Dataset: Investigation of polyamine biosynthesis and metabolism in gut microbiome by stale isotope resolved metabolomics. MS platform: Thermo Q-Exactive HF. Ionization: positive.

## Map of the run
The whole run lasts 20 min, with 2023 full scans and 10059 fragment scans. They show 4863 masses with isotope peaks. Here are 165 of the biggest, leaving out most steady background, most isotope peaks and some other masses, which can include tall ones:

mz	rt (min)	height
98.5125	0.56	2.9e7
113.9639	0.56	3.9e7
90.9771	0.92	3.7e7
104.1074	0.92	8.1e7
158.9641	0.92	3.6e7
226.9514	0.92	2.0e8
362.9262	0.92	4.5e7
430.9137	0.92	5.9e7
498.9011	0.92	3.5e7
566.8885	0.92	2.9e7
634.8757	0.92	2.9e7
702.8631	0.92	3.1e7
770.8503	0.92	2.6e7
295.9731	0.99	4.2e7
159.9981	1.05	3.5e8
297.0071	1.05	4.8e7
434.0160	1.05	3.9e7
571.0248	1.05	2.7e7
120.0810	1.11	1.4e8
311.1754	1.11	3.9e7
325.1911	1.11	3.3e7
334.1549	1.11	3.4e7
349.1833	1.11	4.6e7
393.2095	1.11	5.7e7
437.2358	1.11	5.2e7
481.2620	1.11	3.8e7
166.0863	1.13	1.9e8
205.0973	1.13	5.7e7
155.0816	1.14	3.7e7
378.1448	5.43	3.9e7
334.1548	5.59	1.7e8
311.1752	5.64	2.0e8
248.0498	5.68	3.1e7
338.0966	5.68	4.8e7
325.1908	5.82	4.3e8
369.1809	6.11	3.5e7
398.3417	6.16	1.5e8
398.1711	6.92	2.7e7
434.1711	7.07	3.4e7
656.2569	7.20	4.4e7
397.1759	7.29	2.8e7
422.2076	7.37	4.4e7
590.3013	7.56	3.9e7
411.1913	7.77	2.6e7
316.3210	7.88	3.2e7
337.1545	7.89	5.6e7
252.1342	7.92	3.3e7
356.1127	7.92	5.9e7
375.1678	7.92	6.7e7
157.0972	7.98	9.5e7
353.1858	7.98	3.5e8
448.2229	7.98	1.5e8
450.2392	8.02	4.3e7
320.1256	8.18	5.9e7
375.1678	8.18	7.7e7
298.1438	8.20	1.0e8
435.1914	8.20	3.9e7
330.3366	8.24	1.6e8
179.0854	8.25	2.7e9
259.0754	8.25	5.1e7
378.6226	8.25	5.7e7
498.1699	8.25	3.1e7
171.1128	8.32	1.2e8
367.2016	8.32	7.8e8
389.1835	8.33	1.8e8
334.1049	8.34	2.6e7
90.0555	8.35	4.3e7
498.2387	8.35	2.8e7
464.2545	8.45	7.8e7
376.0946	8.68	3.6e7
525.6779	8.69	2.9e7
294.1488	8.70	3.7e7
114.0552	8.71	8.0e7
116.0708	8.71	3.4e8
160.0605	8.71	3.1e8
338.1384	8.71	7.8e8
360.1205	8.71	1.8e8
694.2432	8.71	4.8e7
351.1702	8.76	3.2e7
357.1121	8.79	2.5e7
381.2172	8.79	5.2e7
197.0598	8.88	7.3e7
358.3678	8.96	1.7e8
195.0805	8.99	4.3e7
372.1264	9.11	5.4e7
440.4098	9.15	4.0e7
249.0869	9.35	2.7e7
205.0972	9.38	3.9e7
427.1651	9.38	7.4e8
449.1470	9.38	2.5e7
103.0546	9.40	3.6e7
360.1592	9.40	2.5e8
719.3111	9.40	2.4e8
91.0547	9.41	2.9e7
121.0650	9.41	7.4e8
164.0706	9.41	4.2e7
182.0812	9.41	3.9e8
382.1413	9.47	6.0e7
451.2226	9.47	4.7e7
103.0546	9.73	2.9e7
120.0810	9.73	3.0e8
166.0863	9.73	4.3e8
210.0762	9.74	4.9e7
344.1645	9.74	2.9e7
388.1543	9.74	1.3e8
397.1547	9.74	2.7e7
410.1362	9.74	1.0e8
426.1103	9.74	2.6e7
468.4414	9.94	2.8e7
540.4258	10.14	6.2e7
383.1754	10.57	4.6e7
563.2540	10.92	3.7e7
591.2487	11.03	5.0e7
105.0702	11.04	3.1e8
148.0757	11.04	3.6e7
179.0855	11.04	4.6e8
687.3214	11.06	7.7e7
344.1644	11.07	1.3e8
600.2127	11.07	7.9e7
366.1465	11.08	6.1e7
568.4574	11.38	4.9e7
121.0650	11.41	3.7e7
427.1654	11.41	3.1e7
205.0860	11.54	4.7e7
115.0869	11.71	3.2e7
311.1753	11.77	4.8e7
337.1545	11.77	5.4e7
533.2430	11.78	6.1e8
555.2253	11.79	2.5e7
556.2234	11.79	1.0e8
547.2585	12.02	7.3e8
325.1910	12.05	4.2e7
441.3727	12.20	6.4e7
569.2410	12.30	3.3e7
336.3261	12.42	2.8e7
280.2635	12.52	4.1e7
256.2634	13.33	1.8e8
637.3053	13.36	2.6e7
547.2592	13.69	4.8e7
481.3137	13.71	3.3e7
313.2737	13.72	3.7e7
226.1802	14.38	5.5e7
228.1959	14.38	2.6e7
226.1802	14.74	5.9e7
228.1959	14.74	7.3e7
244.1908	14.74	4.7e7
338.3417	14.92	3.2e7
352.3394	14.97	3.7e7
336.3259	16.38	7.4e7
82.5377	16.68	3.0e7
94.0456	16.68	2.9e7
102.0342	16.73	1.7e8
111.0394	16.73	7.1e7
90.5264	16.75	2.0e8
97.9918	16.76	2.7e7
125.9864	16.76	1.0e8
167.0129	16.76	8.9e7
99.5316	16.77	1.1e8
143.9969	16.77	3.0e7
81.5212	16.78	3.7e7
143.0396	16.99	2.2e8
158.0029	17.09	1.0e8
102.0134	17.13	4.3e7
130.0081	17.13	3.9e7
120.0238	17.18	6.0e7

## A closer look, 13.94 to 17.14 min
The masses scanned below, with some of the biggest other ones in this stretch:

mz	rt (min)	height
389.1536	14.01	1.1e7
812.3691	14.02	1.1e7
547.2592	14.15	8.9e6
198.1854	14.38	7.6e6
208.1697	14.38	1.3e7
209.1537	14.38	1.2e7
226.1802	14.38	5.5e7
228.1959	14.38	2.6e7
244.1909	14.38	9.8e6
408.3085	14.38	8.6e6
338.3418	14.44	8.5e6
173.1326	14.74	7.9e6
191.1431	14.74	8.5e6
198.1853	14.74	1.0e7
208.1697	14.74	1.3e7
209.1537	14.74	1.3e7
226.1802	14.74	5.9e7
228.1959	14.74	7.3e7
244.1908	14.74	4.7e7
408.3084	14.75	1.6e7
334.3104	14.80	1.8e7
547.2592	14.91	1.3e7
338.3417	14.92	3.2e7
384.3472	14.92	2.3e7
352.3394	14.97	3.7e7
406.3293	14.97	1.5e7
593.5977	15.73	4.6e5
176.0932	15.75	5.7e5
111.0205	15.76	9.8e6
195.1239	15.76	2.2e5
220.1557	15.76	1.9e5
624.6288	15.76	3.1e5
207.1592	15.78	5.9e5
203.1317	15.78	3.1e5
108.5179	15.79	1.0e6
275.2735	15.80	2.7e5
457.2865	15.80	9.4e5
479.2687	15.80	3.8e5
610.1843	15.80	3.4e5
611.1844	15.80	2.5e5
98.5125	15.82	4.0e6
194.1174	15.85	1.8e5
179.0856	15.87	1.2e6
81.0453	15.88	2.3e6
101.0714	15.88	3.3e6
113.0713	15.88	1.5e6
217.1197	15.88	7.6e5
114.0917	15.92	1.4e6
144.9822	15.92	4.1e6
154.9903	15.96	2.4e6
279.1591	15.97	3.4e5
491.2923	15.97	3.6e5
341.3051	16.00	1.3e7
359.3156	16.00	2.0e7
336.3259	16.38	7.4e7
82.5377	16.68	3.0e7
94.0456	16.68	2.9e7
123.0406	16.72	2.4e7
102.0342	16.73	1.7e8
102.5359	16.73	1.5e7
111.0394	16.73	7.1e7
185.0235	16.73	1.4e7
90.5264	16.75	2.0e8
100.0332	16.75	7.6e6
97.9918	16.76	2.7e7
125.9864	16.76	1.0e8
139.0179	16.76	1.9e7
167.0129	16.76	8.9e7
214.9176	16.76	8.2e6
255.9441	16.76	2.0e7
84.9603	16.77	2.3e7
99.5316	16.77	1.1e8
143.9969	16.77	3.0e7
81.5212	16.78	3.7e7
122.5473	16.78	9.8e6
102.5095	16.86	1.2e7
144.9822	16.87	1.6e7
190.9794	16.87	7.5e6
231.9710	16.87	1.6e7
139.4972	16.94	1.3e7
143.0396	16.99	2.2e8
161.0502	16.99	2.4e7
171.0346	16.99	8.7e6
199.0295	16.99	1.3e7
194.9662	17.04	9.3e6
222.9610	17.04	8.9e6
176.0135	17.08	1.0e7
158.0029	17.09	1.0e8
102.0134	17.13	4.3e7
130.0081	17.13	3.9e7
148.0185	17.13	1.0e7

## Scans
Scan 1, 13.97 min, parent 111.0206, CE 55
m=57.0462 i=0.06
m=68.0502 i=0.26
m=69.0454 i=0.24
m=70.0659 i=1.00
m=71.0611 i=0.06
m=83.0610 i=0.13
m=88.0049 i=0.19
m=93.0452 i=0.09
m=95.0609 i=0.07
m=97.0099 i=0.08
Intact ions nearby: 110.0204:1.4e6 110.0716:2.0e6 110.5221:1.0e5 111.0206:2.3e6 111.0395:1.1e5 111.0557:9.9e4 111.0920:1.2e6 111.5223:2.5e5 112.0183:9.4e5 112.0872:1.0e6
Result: Formula: undetermined. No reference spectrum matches.

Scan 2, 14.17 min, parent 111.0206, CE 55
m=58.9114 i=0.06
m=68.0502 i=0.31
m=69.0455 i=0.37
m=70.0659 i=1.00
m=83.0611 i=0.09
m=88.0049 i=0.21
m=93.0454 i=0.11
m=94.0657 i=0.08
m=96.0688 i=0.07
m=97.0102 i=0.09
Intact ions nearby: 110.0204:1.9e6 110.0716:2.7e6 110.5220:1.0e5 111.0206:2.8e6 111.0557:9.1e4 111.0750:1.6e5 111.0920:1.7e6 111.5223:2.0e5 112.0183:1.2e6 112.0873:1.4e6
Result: Formula: undetermined. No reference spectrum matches.

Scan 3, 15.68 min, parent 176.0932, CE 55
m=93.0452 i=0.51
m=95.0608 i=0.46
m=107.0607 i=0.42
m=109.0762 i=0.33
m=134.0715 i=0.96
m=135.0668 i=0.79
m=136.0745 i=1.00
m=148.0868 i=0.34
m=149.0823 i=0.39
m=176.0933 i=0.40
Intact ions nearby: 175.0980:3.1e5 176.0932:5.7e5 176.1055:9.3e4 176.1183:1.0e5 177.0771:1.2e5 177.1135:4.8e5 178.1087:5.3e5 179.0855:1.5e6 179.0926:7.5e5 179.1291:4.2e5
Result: Ion formula C8H10N5+; adduct and structure open.
Peak formulas, by exact mass:
  93.0452: C5H5N2+ (C3H5N3 lost)
  95.0608: C5H7N2+ (C3H3N3 lost)
  107.0607: C6H7N2+ (C2H3N3 lost)
  109.0762: C6H9N2+ (C2HN3 lost)
  134.0715: C7H8N3+ (CH2N2 lost)
  135.0668: C6H7N4+ (C2H3N lost)
  136.0745: C6H8N4+•
  149.0823: C7H9N4+ (HCN lost)
  176.0933: C8H10N5+ (precursor)

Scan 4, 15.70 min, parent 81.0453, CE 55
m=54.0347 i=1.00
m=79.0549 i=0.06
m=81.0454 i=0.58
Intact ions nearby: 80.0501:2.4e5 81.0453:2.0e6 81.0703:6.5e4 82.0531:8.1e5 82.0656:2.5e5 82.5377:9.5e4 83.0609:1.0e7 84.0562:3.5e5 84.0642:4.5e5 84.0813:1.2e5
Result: Losses from the precursor: HCN to 54.0347. Formula: undetermined. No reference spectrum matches.

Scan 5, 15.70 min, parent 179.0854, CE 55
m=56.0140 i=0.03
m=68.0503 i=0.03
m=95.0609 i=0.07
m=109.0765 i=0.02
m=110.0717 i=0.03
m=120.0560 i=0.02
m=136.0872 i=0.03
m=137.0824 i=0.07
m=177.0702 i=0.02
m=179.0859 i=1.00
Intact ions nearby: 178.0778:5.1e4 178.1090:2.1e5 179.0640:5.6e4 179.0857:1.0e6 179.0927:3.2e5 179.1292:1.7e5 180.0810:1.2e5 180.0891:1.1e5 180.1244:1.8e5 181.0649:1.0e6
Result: Formula: undetermined. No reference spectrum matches.

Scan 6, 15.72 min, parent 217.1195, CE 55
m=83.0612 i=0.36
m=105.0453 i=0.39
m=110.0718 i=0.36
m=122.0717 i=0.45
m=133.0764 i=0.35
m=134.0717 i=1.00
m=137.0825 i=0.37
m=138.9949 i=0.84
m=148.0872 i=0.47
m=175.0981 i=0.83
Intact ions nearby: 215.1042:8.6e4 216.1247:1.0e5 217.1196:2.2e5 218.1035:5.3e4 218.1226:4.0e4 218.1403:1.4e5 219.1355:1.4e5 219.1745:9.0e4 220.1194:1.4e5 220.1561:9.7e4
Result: Tentative composition C10H13N6+.
Peak formulas, by exact mass:
  83.0612: C4H7N2+
  105.0453: C6H5N2+
  110.0718: C5H8N3+
  122.0717: C6H8N3+ (C4H5N3 lost)
  133.0764: C8H9N2+ (C2H4N4 lost)
  134.0717: C7H8N3+ (C3H5N3 lost)
  137.0825: C6H9N4+ (C4H4N2 lost)
  148.0872: C8H10N3+ (C2H3N3 lost)
  175.0981: C9H11N4+ (CH2N2 lost)
Ranked candidates for C10H12N6 [M+H]+:
  N#CCN(CC#N)CCN(CC#N)CC#N, p=10%
  6,7,8,9-tetrahydrobenzo[g]pteridine-2,4-diamine, Nc1nc(N)c2nc3c(nc2n1)CCCC3, p=3%
  not listed, p=87%

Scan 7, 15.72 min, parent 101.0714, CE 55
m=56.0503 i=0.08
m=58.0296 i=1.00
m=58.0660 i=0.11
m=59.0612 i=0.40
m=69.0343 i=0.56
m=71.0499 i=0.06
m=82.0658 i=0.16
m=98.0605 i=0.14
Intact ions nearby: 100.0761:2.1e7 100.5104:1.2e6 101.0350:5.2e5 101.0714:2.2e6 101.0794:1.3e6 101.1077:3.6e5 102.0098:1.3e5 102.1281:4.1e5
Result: Likely formula C4H8N2O ([M+H]+, ion C4H9N2O+). The spectrum may be mixed.
Peak formulas, by exact mass:
  56.0503: C3H6N+ (CH3NO lost)
  58.0296: C2H4NO+ (C2H5N lost)
  58.0660: C3H8N+ (HNCO lost)
  59.0612: C2H7N2+ (C2H2O lost)

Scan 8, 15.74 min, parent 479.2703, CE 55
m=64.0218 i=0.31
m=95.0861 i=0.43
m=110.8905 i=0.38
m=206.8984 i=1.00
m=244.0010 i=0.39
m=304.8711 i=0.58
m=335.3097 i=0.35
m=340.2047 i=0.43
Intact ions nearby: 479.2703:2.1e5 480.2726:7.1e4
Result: Tentative composition C28H41NaO3P+. This ion alone may not settle the call. Some main peaks are unassigned, so the spectrum may be mixed.

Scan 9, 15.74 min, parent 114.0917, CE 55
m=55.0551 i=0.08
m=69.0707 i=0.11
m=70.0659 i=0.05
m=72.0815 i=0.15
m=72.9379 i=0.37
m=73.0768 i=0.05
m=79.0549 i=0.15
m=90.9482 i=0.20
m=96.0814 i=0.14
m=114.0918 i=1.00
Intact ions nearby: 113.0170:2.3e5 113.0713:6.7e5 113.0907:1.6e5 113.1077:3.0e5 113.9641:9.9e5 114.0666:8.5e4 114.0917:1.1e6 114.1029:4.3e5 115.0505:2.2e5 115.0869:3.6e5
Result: Ion formula C6H12NO+; adduct and structure open. The spectrum may be mixed.
Peak formulas, by exact mass:
  55.0551: C4H7+ (C2H5NO lost)
  69.0707: C5H9+ (CH3NO lost)
  70.0659: C4H8N+ (C2H4O lost)
  72.0815: C4H10N+ (C2H2O lost)
  79.0549: C6H7+ (H2O + NH3 lost)
  96.0814: C6H10N+ (H2O lost)
  114.0918: C6H12NO+ (precursor)

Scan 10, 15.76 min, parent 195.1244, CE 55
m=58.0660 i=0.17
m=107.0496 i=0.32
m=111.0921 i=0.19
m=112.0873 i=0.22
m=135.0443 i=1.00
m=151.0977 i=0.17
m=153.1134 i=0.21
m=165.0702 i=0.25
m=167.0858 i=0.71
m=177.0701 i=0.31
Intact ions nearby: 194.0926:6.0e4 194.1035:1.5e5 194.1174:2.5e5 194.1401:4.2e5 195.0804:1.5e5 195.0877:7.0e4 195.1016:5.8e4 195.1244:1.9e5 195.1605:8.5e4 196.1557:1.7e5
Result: Low-mass fragments fit 112.0873 C5H10N3+, 111.0921 C6H11N2+. Formula: undetermined. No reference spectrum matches. The spectrum may be mixed.

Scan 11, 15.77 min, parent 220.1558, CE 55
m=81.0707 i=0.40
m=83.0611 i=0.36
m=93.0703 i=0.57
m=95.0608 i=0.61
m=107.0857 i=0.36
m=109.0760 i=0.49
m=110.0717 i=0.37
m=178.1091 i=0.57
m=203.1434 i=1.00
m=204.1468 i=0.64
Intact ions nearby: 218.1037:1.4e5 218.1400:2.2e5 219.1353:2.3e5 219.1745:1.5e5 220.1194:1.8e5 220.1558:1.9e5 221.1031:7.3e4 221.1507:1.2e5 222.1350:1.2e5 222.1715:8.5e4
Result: Losses from the precursor: C3H6 to 178.1091. Low-mass fragments fit 110.0717 C5H8N3+, 109.0760 C6H9N2+, 95.0608 C5H7N2+, 83.0611 C4H7N2+. Often a marker: 110.0717 (histidine immonium); isomers are possible. Formula: undetermined. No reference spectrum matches.

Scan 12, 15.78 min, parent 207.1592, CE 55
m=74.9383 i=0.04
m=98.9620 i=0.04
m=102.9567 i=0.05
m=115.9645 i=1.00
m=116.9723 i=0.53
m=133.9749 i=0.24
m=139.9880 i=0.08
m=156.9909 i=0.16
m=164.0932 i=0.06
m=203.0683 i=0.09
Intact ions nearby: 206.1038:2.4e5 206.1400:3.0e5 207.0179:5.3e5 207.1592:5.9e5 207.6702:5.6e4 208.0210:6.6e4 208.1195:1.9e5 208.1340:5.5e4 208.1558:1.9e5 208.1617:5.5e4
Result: Tentative composition C10H23O4+. The call may need more than this one scan. Some main peaks are unassigned, so the spectrum may be mixed.

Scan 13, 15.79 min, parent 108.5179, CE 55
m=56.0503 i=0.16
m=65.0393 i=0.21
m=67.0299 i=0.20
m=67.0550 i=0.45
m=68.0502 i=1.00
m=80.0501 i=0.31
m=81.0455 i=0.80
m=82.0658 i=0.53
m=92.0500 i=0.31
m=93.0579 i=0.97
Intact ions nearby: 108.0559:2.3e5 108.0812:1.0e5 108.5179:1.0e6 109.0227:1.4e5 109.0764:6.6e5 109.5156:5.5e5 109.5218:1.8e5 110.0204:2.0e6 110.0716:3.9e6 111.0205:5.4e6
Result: Formula: undetermined. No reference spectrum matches. The spectrum may be mixed.

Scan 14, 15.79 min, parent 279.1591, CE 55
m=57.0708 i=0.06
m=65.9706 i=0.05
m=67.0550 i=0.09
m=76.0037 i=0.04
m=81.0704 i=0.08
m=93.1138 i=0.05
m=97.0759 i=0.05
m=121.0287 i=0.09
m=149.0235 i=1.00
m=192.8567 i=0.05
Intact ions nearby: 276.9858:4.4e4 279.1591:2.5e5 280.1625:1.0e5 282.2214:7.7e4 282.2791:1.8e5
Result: Likely formula C16H22O4 ([M+H]+, ion C16H23O4+). Likely class: Benzene and substituted derivatives.
Peak formulas, by exact mass:
  57.0708: C4H9+
  67.0550: C5H7+
  81.0704: C6H9+
  121.0287: C7H5O2+
  149.0235: C8H5O3+

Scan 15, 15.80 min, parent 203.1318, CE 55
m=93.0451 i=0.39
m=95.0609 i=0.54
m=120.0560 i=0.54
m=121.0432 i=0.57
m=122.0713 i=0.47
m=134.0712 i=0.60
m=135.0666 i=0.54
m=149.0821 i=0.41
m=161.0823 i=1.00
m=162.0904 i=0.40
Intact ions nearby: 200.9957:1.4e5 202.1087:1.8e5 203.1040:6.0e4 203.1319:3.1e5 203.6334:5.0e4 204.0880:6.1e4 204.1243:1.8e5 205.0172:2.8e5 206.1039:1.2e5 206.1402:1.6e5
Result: Formula: undetermined. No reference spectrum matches.

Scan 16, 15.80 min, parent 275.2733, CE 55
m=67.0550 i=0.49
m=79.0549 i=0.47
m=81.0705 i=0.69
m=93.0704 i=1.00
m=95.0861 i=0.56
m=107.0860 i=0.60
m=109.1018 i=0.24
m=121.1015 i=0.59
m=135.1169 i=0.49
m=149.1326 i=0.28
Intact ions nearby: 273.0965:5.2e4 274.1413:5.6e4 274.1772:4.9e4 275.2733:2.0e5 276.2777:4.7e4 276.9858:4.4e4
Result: Ion formula C20H35+; adduct and structure open.
Peak formulas, by exact mass:
  67.0550: C5H7+
  79.0549: C6H7+
  81.0705: C6H9+
  93.0704: C7H9+
  95.0861: C7H11+
  107.0860: C8H11+
  109.1018: C8H13+
  121.1015: C9H13+
  135.1169: C10H15+
  149.1326: C11H17+

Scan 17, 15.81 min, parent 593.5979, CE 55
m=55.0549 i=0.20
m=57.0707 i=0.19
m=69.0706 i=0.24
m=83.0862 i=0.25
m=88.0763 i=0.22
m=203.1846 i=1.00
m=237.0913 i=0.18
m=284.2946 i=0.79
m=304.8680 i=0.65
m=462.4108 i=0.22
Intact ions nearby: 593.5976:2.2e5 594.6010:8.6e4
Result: Low-mass fragments fit 88.0763 C4H10NO+, 83.0862 C6H11+, 69.0706 C5H9+, 55.0549 C4H7+. Formula: undetermined. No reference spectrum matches.

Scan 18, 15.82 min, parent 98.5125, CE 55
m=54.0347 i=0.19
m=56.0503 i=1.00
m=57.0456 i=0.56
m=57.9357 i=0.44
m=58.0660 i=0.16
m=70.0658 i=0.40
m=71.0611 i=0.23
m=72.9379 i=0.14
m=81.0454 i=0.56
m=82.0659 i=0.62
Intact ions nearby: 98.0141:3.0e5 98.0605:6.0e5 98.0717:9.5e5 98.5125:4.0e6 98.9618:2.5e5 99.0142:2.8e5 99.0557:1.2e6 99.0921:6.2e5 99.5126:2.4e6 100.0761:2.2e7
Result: Formula: undetermined. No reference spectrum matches. The spectrum may be mixed.

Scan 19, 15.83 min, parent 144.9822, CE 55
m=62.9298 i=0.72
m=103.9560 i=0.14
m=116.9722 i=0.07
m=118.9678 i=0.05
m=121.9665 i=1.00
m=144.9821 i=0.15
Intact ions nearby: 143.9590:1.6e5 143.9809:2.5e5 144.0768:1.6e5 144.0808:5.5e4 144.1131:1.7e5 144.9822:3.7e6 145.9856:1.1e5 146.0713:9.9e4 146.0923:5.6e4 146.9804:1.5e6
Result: Likely inorganic or metal-containing ion.

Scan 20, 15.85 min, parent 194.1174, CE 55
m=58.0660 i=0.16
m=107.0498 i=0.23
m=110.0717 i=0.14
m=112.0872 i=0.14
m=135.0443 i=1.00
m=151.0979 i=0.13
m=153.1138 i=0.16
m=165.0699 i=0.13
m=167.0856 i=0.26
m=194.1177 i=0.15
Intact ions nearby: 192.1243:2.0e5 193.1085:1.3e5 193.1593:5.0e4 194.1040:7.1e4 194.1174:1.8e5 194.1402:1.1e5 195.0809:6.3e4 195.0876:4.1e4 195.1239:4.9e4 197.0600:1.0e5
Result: Ion formula C11H16NO2+; adduct and structure open.
Peak formulas, by exact mass:
  58.0660: C3H8N+
  107.0498: C7H7O+ (C4H9NO lost)
  135.0443: C8H7O2+ (C3H9N lost)
  194.1177: C11H16NO2+ (precursor)

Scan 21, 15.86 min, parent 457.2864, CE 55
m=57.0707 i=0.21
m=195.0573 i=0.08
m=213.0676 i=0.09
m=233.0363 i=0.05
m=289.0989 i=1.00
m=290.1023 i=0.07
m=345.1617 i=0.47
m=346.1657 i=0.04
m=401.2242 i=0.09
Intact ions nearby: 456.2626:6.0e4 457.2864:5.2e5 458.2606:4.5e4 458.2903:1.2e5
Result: Likely formula C28H41O3P ([M+H]+, ion C28H42O3P+).
Peak formulas, by exact mass:
  57.0707: C4H9+
  213.0676: C10H14O3P+
  233.0363: C12H10O3P+
  289.0989: C16H18O3P+
  345.1617: C20H26O3P+
Ranked candidates for C28H41O3P [M+H]+:
  CC(C)(C)c1ccc(OP2Oc3cc(C(C)(C)C)cc(C(C)(C)C)c3O2)c(C(C)(C)C)c1 (in silico), p=6%
  CC(C)(C)c1cc(C(C)(C)C)c2op(O)oc3c(C(C)(C)C)cc(C(C)(C)C)cc3c2c1, p=5%
  CCc1cc2c(c(C(C)(C)C)c1)OP(OC)Oc1c(cc(C(C)(C)C)cc1C(C)(C)C)C2, p=4%
  COP1Oc2c(cc(C)cc2C(C)(C)C)C(C)c2cc(C(C)(C)C)cc(C(C)(C)C)c2O1, p=3%
  not listed, p=82%

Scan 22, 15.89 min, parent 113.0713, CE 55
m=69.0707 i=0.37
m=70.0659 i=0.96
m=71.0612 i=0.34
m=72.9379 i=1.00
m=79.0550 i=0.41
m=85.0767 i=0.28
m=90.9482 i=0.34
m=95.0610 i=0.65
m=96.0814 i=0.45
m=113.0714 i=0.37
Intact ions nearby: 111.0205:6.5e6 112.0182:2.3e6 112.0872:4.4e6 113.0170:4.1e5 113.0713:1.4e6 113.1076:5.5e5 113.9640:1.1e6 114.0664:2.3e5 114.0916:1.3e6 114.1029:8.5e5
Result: Tentative composition C5H9N2O+.

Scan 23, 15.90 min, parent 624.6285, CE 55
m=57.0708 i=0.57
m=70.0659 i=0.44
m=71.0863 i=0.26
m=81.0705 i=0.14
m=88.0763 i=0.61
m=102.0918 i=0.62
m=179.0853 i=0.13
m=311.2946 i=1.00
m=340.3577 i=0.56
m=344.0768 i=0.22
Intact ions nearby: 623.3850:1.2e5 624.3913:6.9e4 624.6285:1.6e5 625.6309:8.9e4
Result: Ion formula C40H82NO3+; adduct and structure open. Likely class: Fatty Acyls.
Peak formulas, by exact mass:
  57.0708: C4H9+
  70.0659: C4H8N+
  71.0863: C5H11+
  81.0705: C6H9+
  88.0763: C4H10NO+
  102.0918: C5H12NO+
  311.2946: C20H39O2+
  340.3577: C22H46NO+
Ranked candidates for C40H81NO3 [M+H]+:
  2-[2-hydroxyethyl(octadecyl)amino]ethyl octadecanoate, CCCCCCCCCCCCCCCCCCN(CCO)CCOC(=O)CCCCCCCCCCCCCCCCC, p=48%
  not listed, p=52%

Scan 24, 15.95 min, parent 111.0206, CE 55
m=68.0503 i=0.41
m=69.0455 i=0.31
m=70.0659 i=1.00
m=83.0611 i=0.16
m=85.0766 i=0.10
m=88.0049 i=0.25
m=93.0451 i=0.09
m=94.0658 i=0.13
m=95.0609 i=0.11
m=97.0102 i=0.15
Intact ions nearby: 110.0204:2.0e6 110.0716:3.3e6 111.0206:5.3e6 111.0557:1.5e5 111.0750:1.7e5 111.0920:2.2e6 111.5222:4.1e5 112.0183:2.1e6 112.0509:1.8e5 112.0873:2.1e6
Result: Formula: undetermined. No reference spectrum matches.

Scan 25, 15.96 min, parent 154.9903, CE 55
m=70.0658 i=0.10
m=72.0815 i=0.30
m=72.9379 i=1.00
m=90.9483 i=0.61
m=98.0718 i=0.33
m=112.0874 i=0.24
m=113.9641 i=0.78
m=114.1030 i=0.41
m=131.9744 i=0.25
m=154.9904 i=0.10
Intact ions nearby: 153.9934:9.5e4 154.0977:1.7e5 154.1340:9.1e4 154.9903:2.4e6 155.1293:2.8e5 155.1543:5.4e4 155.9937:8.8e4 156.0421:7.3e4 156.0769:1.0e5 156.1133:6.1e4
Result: Formula: undetermined. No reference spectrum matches.

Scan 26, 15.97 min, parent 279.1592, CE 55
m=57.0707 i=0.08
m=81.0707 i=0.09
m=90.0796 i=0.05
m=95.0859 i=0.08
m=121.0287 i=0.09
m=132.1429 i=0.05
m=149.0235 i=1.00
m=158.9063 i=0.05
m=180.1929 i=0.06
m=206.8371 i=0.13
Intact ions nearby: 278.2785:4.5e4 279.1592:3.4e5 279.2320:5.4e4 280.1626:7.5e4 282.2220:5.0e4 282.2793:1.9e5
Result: Likely formula C16H22O4 ([M+H]+, ion C16H23O4+). Likely class: Benzene and substituted derivatives.
Peak formulas, by exact mass:
  57.0707: C4H9+
  81.0707: C6H9+
  95.0859: C7H11+
  121.0287: C7H5O2+
  149.0235: C8H5O3+

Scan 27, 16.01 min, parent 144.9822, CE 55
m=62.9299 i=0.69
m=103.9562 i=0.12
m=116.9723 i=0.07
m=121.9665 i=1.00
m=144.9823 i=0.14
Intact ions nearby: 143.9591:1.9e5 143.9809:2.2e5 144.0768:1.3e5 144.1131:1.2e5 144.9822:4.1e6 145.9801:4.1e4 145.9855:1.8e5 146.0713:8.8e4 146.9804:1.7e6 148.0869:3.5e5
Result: Likely inorganic or metal-containing ion.

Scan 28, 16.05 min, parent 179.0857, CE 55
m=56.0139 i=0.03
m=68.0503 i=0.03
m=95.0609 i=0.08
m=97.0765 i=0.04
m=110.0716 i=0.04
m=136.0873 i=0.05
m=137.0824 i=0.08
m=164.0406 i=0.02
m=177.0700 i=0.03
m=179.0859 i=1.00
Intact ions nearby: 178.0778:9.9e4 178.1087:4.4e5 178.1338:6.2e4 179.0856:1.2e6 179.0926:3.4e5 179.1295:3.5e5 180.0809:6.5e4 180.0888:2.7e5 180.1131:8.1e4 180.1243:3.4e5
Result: Formula: undetermined. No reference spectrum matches.

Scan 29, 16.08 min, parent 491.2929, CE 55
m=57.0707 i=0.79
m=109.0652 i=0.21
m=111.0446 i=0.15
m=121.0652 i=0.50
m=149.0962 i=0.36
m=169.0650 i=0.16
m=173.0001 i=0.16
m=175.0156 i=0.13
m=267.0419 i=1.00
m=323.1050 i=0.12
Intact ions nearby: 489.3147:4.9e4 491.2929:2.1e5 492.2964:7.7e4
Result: Likely formula C28H43O5P ([M+H]+, ion C28H44O5P+).
Peak formulas, by exact mass:
  57.0707: C4H9+
  109.0652: C7H9O+
  111.0446: C6H7O2+
  121.0652: C8H9O+
  149.0962: C10H13O+
  169.0650: C12H9O+
  173.0001: C6H6O4P+
  175.0156: C6H8O4P+
  267.0419: C12H12O5P+
  323.1050: C16H20O5P+

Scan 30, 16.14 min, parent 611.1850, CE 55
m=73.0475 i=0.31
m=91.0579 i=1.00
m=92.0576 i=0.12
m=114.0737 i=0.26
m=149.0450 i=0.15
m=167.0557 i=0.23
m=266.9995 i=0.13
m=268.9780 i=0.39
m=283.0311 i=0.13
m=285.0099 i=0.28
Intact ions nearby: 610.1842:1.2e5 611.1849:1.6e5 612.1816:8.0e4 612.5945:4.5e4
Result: Low-mass fragments fit 149.0450 C5H9O5+. Formula: undetermined. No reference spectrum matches.

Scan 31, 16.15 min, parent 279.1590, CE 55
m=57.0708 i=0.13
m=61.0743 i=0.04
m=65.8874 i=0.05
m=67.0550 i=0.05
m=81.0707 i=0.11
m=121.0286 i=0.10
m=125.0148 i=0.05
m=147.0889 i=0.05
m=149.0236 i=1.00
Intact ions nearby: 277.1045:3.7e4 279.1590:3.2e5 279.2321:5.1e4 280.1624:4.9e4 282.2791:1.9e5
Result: Likely formula C16H22O4 ([M+H]+, ion C16H23O4+). Likely class: Benzene and substituted derivatives.
Peak formulas, by exact mass:
  57.0708: C4H9+
  67.0550: C5H7+
  81.0707: C6H9+
  121.0286: C7H5O2+
  149.0236: C8H5O3+

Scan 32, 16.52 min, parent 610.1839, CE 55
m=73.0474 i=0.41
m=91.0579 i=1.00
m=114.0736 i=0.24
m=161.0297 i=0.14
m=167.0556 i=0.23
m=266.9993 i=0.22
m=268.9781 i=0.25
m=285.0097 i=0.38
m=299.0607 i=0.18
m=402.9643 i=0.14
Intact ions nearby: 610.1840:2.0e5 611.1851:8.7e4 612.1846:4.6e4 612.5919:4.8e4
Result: Formula: undetermined. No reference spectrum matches.

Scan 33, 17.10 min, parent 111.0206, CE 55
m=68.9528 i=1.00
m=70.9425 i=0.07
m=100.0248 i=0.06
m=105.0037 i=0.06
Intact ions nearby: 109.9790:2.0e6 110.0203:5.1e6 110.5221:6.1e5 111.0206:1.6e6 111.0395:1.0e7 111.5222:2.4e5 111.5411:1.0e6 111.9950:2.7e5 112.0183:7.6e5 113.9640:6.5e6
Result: Likely inorganic or metal-containing ion. The spectrum may be mixed.

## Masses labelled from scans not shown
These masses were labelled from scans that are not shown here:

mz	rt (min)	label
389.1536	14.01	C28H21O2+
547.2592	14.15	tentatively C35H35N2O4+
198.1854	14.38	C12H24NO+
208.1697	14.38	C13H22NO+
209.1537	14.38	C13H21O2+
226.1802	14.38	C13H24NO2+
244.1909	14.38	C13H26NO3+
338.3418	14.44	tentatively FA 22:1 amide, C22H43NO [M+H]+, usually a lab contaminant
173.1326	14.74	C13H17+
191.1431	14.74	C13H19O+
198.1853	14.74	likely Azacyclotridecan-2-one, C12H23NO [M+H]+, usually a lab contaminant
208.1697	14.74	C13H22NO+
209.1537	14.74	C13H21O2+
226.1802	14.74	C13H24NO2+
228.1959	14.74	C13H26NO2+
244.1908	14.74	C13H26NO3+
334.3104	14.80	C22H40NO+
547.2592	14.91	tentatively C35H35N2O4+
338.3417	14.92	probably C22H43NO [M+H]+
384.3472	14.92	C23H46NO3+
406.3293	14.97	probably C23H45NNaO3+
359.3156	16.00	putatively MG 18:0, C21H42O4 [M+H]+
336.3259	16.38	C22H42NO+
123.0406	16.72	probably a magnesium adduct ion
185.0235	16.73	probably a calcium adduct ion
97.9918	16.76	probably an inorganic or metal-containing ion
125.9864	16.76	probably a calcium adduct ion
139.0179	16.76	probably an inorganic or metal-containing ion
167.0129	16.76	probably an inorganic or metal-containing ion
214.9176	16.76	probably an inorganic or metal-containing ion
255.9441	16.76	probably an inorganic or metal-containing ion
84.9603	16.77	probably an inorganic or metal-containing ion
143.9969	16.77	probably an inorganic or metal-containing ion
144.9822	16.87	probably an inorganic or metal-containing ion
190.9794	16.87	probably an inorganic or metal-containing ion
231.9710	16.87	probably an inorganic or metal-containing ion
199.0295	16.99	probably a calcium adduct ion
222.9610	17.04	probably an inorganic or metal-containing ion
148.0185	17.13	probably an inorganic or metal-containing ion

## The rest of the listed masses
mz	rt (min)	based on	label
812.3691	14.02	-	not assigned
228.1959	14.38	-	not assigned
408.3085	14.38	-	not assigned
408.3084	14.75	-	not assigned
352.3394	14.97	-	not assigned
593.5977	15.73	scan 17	not assigned
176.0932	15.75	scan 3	C8H10N5+
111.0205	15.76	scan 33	probably an inorganic or metal-containing ion
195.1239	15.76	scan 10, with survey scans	probably an isotope peak of 192.1244
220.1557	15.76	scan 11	not assigned
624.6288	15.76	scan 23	C40H82NO3+
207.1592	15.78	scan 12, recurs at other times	tentatively C10H23O4+ (the spectrum may be mixed) (perhaps background, or a peak's tail)
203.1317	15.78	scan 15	not assigned
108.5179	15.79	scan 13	not assigned
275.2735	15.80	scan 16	C20H35+
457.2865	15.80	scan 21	probably C28H41O3P [M+H]+
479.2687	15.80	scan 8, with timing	probably [M+Na]+ of the molecule that gives 457.2865 (C28H41O3P)
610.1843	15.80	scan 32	not assigned
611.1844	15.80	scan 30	not assigned
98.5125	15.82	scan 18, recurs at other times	not assigned (perhaps background, or a peak's tail)
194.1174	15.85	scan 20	C11H16NO2+
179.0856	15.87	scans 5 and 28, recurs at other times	not assigned (perhaps background, or a peak's tail)
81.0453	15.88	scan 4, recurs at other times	not assigned (perhaps background, or a peak's tail)
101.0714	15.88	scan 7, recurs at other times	probably C4H8N2O [M+H]+ (the spectrum may be mixed) (perhaps background, or a peak's tail)
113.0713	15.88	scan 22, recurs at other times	tentatively C5H9N2O+ (perhaps background, or a peak's tail)
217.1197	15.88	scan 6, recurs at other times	tentatively C10H13N6+ (perhaps background, or a peak's tail)
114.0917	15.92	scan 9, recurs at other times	C6H12NO+ (the spectrum may be mixed) (perhaps background, or a peak's tail)
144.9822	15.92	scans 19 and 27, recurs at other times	probably an inorganic or metal-containing ion (perhaps background, or a peak's tail)
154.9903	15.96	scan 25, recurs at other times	not assigned (perhaps background, or a peak's tail)
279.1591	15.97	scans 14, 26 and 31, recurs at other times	probably C16H22O4 [M+H]+ (perhaps background, or a peak's tail)
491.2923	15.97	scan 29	probably C28H43O5P [M+H]+
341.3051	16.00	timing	probably [M+H-H2O]+ of the molecule that gives 359.3156 (putatively MG 18:0)
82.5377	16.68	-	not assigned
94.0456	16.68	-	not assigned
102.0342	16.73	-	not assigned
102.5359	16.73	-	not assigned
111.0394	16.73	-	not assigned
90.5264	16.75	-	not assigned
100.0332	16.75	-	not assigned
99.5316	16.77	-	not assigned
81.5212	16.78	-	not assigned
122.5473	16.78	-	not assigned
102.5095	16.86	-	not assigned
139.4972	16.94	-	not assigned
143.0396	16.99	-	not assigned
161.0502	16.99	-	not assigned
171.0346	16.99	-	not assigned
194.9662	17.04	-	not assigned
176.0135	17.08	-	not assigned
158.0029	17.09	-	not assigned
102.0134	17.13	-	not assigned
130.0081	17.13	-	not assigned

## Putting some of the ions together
- At 15.80 min, 2 masses probably come from one molecule, C28H41O3P: 457.2865 [M+H]+ and 479.2687 [M+Na]+.
- At 16.00 min, 2 masses probably come from one molecule, putatively MG 18:0 (C21H42O4): 359.3156 [M+H]+ and 341.3051 [M+H-H2O]+.